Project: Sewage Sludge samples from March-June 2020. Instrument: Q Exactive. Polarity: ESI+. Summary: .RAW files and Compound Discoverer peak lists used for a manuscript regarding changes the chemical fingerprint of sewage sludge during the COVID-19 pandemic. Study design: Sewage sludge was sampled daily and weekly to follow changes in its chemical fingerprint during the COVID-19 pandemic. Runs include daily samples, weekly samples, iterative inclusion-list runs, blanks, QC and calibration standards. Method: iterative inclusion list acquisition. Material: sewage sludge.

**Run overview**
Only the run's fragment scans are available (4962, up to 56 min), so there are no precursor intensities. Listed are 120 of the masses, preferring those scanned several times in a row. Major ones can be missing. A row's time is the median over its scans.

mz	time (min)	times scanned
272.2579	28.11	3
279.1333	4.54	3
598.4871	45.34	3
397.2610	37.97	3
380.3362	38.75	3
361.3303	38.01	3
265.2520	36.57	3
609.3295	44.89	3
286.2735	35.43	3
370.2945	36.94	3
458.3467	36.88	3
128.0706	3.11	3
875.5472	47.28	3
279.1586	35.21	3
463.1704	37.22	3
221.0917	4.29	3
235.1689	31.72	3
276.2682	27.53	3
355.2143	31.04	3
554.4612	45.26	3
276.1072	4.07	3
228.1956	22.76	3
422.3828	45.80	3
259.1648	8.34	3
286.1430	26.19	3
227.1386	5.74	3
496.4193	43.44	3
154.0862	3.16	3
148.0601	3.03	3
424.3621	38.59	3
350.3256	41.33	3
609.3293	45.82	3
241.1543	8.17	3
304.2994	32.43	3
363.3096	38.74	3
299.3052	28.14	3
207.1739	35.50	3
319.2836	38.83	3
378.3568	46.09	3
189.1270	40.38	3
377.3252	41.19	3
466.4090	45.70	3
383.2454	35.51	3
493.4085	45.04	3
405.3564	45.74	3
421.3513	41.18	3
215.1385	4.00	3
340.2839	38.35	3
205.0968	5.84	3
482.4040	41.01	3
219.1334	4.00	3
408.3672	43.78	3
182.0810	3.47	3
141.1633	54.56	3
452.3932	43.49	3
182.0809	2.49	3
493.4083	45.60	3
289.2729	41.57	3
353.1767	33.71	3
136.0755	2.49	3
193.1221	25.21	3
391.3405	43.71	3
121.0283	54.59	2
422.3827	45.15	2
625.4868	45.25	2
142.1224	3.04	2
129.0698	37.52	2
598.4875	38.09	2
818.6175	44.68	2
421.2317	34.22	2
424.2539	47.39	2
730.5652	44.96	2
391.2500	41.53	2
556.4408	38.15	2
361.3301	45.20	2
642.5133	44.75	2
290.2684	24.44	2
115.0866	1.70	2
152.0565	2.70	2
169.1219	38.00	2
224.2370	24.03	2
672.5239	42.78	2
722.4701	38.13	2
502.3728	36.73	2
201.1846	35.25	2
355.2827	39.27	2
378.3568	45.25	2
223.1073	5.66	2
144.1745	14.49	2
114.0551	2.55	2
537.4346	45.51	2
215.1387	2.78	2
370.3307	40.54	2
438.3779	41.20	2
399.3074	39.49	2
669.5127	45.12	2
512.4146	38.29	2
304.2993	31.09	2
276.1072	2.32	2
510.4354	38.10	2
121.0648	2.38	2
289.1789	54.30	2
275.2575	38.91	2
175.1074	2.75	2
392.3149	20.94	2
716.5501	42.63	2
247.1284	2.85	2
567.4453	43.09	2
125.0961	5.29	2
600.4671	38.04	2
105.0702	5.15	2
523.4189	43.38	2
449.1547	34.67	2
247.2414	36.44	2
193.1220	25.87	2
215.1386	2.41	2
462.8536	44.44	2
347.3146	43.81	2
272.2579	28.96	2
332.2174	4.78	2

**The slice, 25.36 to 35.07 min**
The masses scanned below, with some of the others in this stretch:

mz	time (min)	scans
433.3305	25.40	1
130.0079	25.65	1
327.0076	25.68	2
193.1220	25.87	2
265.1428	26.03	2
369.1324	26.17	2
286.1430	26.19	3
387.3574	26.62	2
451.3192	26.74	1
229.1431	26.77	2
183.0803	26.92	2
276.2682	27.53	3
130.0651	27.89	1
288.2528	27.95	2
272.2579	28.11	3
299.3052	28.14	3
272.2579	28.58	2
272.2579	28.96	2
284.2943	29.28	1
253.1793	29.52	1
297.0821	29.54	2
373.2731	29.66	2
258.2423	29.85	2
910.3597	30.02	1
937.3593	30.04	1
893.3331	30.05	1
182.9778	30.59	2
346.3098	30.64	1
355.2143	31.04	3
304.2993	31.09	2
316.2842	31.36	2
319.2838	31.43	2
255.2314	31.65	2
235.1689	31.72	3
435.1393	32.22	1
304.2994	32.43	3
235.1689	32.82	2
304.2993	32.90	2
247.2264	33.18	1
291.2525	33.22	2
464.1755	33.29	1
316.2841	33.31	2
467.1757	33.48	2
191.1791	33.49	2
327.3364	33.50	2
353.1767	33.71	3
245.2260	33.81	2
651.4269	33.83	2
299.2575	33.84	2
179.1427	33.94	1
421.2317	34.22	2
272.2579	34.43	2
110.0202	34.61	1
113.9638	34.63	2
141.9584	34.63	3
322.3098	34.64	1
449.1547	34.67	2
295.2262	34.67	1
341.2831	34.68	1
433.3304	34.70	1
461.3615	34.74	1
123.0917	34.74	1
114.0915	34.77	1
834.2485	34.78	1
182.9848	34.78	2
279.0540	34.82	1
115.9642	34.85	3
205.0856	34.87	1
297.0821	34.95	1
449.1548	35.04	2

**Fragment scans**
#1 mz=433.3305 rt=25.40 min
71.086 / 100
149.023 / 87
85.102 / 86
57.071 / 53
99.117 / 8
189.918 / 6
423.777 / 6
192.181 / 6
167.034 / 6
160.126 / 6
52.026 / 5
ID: C27H45O4+; most likely C27H44O4 as [M+H]+. No structure assigned.
Structure candidates for C27H44O4 [M+H]+, most likely first:
  CC(C)CCCCCCCOC(=O)c1ccccc1C(=O)OCCCCCCC(C)C, p=0.14
  2-O-decyl 1-O-nonyl benzene-1,2-dicarboxylate, CCCCCCCCCCOC(=O)c1ccccc1C(=O)OCCCCCCCCC, p=0.09
  not listed, p=0.77
Peak assignments:
  57.071 C4H9+
  71.086 C5H11+
  85.102 C6H13+
  99.117 C7H15+
  149.023 C8H5O3+
  167.034 C8H7O4+

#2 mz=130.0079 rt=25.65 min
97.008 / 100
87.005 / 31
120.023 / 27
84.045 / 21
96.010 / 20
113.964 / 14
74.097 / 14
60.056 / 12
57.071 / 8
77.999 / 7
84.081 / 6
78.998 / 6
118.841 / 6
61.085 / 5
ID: No formula scored well. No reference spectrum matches.

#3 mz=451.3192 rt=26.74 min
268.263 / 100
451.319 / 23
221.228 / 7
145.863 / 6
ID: Tentative composition C22H47N2O5S+.

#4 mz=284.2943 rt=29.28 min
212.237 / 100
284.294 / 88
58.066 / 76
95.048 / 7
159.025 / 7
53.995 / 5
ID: C18H38NO+; most likely C18H37NO as [M+H]+. No structure assigned.
Peak assignments:
  58.066 C3H8N+
  212.237 C14H30N+ (loss of C4H8O)
  284.294 C18H38NO+ (precursor)

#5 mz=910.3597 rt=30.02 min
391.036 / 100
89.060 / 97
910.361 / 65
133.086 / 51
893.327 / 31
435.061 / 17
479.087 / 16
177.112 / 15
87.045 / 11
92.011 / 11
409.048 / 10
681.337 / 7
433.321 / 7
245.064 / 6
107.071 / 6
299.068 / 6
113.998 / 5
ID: Fragments with one fitting formula: 133.086 C6H13O3+, 107.071 C4H11O3+, 89.060 C4H9O2+. No formula scored well. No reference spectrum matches.

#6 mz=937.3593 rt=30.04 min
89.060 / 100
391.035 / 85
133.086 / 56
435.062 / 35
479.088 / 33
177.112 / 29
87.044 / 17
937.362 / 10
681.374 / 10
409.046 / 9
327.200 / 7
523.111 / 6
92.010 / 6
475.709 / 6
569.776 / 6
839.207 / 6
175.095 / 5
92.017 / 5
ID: Fragments with one fitting formula: 133.086 C6H13O3+, 89.060 C4H9O2+, 87.044 C4H7O2+. No formula scored well. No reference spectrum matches.

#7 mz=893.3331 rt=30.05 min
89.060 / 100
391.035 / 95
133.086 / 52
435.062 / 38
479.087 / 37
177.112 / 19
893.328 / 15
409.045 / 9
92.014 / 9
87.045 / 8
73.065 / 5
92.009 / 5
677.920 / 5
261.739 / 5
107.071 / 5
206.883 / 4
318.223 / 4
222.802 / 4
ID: Fragments with one fitting formula: 89.060 C4H9O2+, 87.045 C4H7O2+, 73.065 C4H9O+. No formula scored well. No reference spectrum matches.

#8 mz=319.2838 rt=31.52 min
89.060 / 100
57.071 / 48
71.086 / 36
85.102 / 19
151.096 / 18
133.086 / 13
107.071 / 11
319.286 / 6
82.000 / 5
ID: C18H39O4+; most likely C18H38O4 as [M+H]+. No structure assigned. Class: Organooxygen compounds.
Peak assignments:
  57.071 C4H9+
  71.086 C5H11+
  85.102 C6H13+
  107.071 C4H11O3+
  151.096 C6H15O4+ (loss of C12H24)
  319.286 C18H39O4+ (precursor)

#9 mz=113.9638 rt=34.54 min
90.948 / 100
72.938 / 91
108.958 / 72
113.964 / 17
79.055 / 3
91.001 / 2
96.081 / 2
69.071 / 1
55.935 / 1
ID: Probably not a sample metabolite as such: iron adduct ion, FeC2H4NO+.

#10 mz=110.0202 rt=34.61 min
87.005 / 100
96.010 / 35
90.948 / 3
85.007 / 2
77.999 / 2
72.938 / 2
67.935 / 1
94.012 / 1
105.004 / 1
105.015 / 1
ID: Likely inorganic or metal-containing ion.

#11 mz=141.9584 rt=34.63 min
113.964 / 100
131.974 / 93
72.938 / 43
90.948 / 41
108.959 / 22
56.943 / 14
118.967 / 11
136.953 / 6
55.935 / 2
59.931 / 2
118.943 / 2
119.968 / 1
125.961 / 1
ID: Likely inorganic or metal-containing ion.

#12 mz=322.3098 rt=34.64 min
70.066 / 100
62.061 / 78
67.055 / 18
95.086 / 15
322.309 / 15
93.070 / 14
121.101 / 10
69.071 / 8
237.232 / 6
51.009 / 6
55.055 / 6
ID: Tentative composition C21H40NO+.
Peak assignments:
  55.055 C4H7+
  62.061 C2H8NO+
  67.055 C5H7+
  69.071 C5H9+
  70.066 C4H8N+
  93.070 C7H9+
  95.086 C7H11+
  121.101 C9H13+
  322.309 C21H40NO+ (precursor)

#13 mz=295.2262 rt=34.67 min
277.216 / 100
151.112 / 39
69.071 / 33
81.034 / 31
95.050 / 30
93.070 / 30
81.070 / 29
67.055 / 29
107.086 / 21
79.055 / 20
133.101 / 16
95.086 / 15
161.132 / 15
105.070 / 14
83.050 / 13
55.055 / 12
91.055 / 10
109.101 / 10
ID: Composition C18H31O3+; not identified further. Class: Fatty Acyls.
Peak assignments:
  55.055 C4H7+
  67.055 C5H7+
  69.071 C5H9+
  79.055 C6H7+
  81.034 C5H5O+
  81.070 C6H9+
  83.050 C5H7O+
  91.055 C7H7+
  93.070 C7H9+
  95.050 C6H7O+
  95.086 C7H11+
  105.070 C8H9+ (loss of C10H22O3)
  107.086 C8H11+ (loss of C10H20O3)
  109.101 C8H13+ (loss of C10H18O3)
  133.101 C10H13+ (loss of C8H18O3)
  151.112 C10H15O+ (loss of C8H16O2)
  161.132 C12H17+ (loss of C6H14O3)

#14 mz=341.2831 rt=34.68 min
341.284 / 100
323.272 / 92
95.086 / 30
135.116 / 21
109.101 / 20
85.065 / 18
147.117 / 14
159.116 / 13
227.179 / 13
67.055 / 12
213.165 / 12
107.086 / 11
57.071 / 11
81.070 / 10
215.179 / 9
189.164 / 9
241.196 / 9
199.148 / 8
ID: Composition C24H37O+; not identified further. Class: Steroids and steroid derivatives.
Structure candidates, most likely first:
  CC(CCC=O)C1CCC2C3CCC4CC(O)CCC4(C)C3=CCC12C as [M+H-H2O]+, p=0.04
  CC(=O)CCCC1CCC2C3CC=C4CC(O)CCC4(C)C3CCC12C as [M+H-H2O]+, p=0.03
  Lithocholic acid, CC(CCC(=O)O)C1CCC2C3CCC4CC(O)CCC4(C)C3CCC12C as [M+H-2H2O]+, p=0.03
  not listed, p=0.90
Peak assignments:
  57.071 C4H9+
  67.055 C5H7+
  81.070 C6H9+
  85.065 C5H9O+
  95.086 C7H11+
  107.086 C8H11+
  109.101 C8H13+
  135.116 C10H15+
  147.117 C11H15+ (loss of C13H22O)
  159.116 C12H15+ (loss of C12H22O)
  189.164 C14H21+ (loss of C10H16O)
  199.148 C15H19+ (loss of C9H18O)
  213.165 C16H21+ (loss of C8H16O)
  215.179 C16H23+ (loss of C8H14O)
  227.179 C17H23+ (loss of C7H14O)
  241.196 C18H25+ (loss of C6H12O)
  341.284 C24H37O+ (precursor)

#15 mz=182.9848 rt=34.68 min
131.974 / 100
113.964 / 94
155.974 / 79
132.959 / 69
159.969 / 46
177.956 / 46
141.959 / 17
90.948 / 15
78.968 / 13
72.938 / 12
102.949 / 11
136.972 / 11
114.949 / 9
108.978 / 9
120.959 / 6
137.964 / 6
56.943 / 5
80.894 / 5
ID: Likely inorganic or metal-containing ion.

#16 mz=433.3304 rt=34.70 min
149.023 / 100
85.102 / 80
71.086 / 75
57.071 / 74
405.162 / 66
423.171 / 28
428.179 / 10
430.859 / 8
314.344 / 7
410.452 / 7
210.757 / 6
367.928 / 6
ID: C27H45O4+; most likely C27H44O4 as [M+H]+. No structure assigned. Class: Benzene and substituted derivatives.
Structure candidates for C27H44O4 [M+H]+, most likely first:
  CC(C)CCCCCCCOC(=O)c1ccccc1C(=O)OCCCCCCC(C)C, p=0.14
  2-O-decyl 1-O-nonyl benzene-1,2-dicarboxylate, CCCCCCCCCCOC(=O)c1ccccc1C(=O)OCCCCCCCCC, p=0.09
  not listed, p=0.77
Peak assignments:
  57.071 C4H9+
  71.086 C5H11+
  85.102 C6H13+
  149.023 C8H5O3+

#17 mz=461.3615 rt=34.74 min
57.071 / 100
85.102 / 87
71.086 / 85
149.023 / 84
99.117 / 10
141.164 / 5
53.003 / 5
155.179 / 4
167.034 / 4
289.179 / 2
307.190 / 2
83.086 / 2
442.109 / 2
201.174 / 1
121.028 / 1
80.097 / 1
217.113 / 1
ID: [M+H]+ of C29H48O4; a weak lead is CC(C)CCCCCCCCOC(=O)c1ccccc1C(=O)OCCCCCCCC(C)C or something close to it. Class: Benzene and substituted derivatives.
Structure candidates for C29H48O4 [M+H]+, most likely first:
  CC(C)CCCCCCCCOC(=O)c1ccccc1C(=O)OCCCCCCCC(C)C, p=0.16
  1-O-decyl 2-O-undecyl benzene-1,2-dicarboxylate, CCCCCCCCCCCOC(=O)c1ccccc1C(=O)OCCCCCCCCCC, p=0.08
  CC(C)CCCCCCCCCCOC(=O)c1ccccc1C(=O)OCCCCCC(C)C, p=0.05
  1-O-decyl 2-O-(9-methyldecyl) benzene-1,2-dicarboxylate, CCCCCCCCCCOC(=O)c1ccccc1C(=O)OCCCCCCCCC(C)C, p=0.04
  2-O-(8-methylnonyl) 1-O-undecyl benzene-1,2-dicarboxylate, CCCCCCCCCCCOC(=O)c1ccccc1C(=O)OCCCCCCCC(C)C, p=0.03
  not listed, p=0.64
Peak assignments:
  53.003 C3HO+
  57.071 C4H9+
  71.086 C5H11+
  85.102 C6H13+
  99.117 C7H15+
  141.164 C10H21+
  149.023 C8H5O3+
  155.179 C11H23+

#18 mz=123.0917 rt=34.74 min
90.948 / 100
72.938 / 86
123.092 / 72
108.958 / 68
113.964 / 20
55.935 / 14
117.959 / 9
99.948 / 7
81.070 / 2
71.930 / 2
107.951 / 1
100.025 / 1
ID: Likely inorganic or metal-containing ion. A better scan would help confirm this.

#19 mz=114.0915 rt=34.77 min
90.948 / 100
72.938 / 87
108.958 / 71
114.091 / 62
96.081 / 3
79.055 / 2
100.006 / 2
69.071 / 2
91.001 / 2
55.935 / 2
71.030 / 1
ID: Tentative composition C6H12NO+. Some main peaks are unassigned, so the spectrum may be mixed.

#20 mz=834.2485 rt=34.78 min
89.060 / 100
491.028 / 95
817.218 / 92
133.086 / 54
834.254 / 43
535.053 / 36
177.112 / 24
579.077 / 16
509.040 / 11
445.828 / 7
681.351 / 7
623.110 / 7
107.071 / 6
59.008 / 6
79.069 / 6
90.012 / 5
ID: Fragments with one fitting formula: 133.086 C6H13O3+, 107.071 C4H11O3+, 89.060 C4H9O2+. No formula scored well. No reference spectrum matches.

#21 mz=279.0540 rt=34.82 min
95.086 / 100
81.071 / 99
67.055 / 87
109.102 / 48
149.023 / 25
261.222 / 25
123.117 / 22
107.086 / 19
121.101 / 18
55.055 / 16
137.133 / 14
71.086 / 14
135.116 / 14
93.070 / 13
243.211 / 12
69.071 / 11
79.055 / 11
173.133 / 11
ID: Fragments with one fitting formula: 123.117 C9H15+, 121.101 C9H13+, 109.102 C8H13+, 107.086 C8H11+, 95.086 C7H11+, 93.070 C7H9+, 79.055 C6H7+. No formula scored well. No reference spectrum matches.

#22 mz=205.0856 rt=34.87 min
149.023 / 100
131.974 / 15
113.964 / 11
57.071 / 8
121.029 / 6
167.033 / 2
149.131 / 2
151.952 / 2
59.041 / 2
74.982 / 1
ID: [M+H-H2O]+ of C12H14O4, probably Monobutyl phthalate, CCCCOC(=O)c1ccccc1C(=O)O. Class: Benzene and substituted derivatives.
Structure candidates for C12H14O4 [M+H-H2O]+, most likely first:
  Monobutyl phthalate, CCCCOC(=O)c1ccccc1C(=O)O, p=0.72
  not listed, p=0.28
Peak assignments:
  57.071 C4H9+ (*CCCC)
  121.029 C7H5O2+ (*c1ccccc1C(=O)O)
  149.023 C8H5O3+ (*C(=O)c1ccccc1C(=O)O)

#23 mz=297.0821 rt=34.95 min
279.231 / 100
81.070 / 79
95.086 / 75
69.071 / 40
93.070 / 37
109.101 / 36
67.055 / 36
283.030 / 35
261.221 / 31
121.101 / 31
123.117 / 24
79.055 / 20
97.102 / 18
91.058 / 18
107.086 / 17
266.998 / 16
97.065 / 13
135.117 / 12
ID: Fragments with one fitting formula: 97.065 C6H9O+, 95.086 C7H11+, 93.070 C7H9+, 81.070 C6H9+, 79.055 C6H7+. No formula scored well. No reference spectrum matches.

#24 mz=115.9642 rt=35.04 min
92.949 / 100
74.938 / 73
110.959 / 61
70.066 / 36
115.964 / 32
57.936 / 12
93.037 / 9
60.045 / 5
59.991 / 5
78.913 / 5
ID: Likely inorganic or metal-containing ion.

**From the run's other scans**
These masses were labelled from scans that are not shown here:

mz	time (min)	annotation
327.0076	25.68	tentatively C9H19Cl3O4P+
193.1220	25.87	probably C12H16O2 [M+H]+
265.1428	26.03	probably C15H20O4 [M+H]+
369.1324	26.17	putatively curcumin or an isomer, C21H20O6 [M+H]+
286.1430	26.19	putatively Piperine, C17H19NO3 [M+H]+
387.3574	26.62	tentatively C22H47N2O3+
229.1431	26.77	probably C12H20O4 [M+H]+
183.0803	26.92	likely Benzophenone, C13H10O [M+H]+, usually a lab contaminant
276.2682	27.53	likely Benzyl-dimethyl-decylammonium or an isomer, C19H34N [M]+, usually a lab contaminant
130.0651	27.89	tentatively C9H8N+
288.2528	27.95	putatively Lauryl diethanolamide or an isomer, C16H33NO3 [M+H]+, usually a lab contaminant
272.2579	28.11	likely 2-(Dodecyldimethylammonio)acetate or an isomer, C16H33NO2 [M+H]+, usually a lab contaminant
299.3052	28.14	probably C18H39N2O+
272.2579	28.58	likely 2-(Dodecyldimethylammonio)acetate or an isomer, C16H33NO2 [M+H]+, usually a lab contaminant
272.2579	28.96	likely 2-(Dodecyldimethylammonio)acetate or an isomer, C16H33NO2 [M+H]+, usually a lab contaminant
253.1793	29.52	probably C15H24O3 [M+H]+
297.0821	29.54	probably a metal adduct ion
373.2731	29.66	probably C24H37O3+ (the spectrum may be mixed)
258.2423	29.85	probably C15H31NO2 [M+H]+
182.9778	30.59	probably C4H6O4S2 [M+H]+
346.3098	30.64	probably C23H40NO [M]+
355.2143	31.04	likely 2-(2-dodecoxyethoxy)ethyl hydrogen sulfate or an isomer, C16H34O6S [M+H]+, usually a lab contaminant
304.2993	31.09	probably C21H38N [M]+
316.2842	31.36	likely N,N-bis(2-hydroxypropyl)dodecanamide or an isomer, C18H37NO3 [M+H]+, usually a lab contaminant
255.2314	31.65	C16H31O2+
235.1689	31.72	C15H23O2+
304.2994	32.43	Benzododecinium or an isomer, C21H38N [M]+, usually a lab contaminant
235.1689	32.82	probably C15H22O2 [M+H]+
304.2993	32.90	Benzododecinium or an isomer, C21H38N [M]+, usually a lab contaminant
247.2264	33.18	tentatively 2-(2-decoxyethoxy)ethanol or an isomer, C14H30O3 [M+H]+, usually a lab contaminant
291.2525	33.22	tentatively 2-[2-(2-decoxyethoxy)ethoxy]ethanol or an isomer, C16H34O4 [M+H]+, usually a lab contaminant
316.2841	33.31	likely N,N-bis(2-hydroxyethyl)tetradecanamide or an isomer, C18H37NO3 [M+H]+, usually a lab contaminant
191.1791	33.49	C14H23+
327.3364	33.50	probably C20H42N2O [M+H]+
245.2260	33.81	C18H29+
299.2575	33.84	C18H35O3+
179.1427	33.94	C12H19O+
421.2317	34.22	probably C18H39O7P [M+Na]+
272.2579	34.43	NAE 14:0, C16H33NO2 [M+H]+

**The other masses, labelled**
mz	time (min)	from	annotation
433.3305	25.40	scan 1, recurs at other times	probably C27H44O4 [M+H]+ (perhaps background, or a peak's tail)
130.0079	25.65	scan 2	unassigned
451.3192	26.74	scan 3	tentatively C22H47N2O5S+
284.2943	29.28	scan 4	probably C18H37NO [M+H]+
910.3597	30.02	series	likely an ethoxylated polymer, in a series with steps of C2H4O
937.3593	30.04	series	likely an ethoxylated polymer, in a series with steps of C2H4O
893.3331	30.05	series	likely an ethoxylated polymer, in a series with steps of C2H4O
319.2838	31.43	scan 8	probably C18H38O4 [M+H]+
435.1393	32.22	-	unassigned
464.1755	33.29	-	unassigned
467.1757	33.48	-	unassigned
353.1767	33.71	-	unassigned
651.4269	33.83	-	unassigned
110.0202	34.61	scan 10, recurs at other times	probably an inorganic or metal-containing ion (perhaps background, or a peak's tail)
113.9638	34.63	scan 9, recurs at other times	probably an iron adduct ion (perhaps background, or a peak's tail)
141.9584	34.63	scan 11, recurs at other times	probably an inorganic or metal-containing ion (perhaps background, or a peak's tail)
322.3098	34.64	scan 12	tentatively C21H40NO+
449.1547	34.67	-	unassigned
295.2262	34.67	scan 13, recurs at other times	C18H31O3+ (perhaps background, or a peak's tail)
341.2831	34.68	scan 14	C24H37O+
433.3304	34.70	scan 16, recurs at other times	probably C27H44O4 [M+H]+ (perhaps background, or a peak's tail)
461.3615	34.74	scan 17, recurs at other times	tentatively CC(C)CCCCCCCCOC(=O)c1ccccc1C(=O)OCCCCCCCC(C)C or an isomer, C29H48O4 [M+H]+, usually a lab contaminant (perhaps background, or a peak's tail)
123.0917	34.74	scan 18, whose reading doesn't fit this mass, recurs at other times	unassigned (perhaps background, or a peak's tail)
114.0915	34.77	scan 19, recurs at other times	tentatively C6H12NO+ (the spectrum may be mixed) (perhaps background, or a peak's tail)
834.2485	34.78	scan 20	unassigned
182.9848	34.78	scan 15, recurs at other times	probably an inorganic or metal-containing ion (perhaps background, or a peak's tail)
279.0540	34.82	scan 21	unassigned
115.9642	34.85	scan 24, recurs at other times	probably an inorganic or metal-containing ion (perhaps background, or a peak's tail)
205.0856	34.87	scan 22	likely Monobutyl phthalate, C12H14O4 [M+H-H2O]+, usually a lab contaminant
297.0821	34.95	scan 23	unassigned
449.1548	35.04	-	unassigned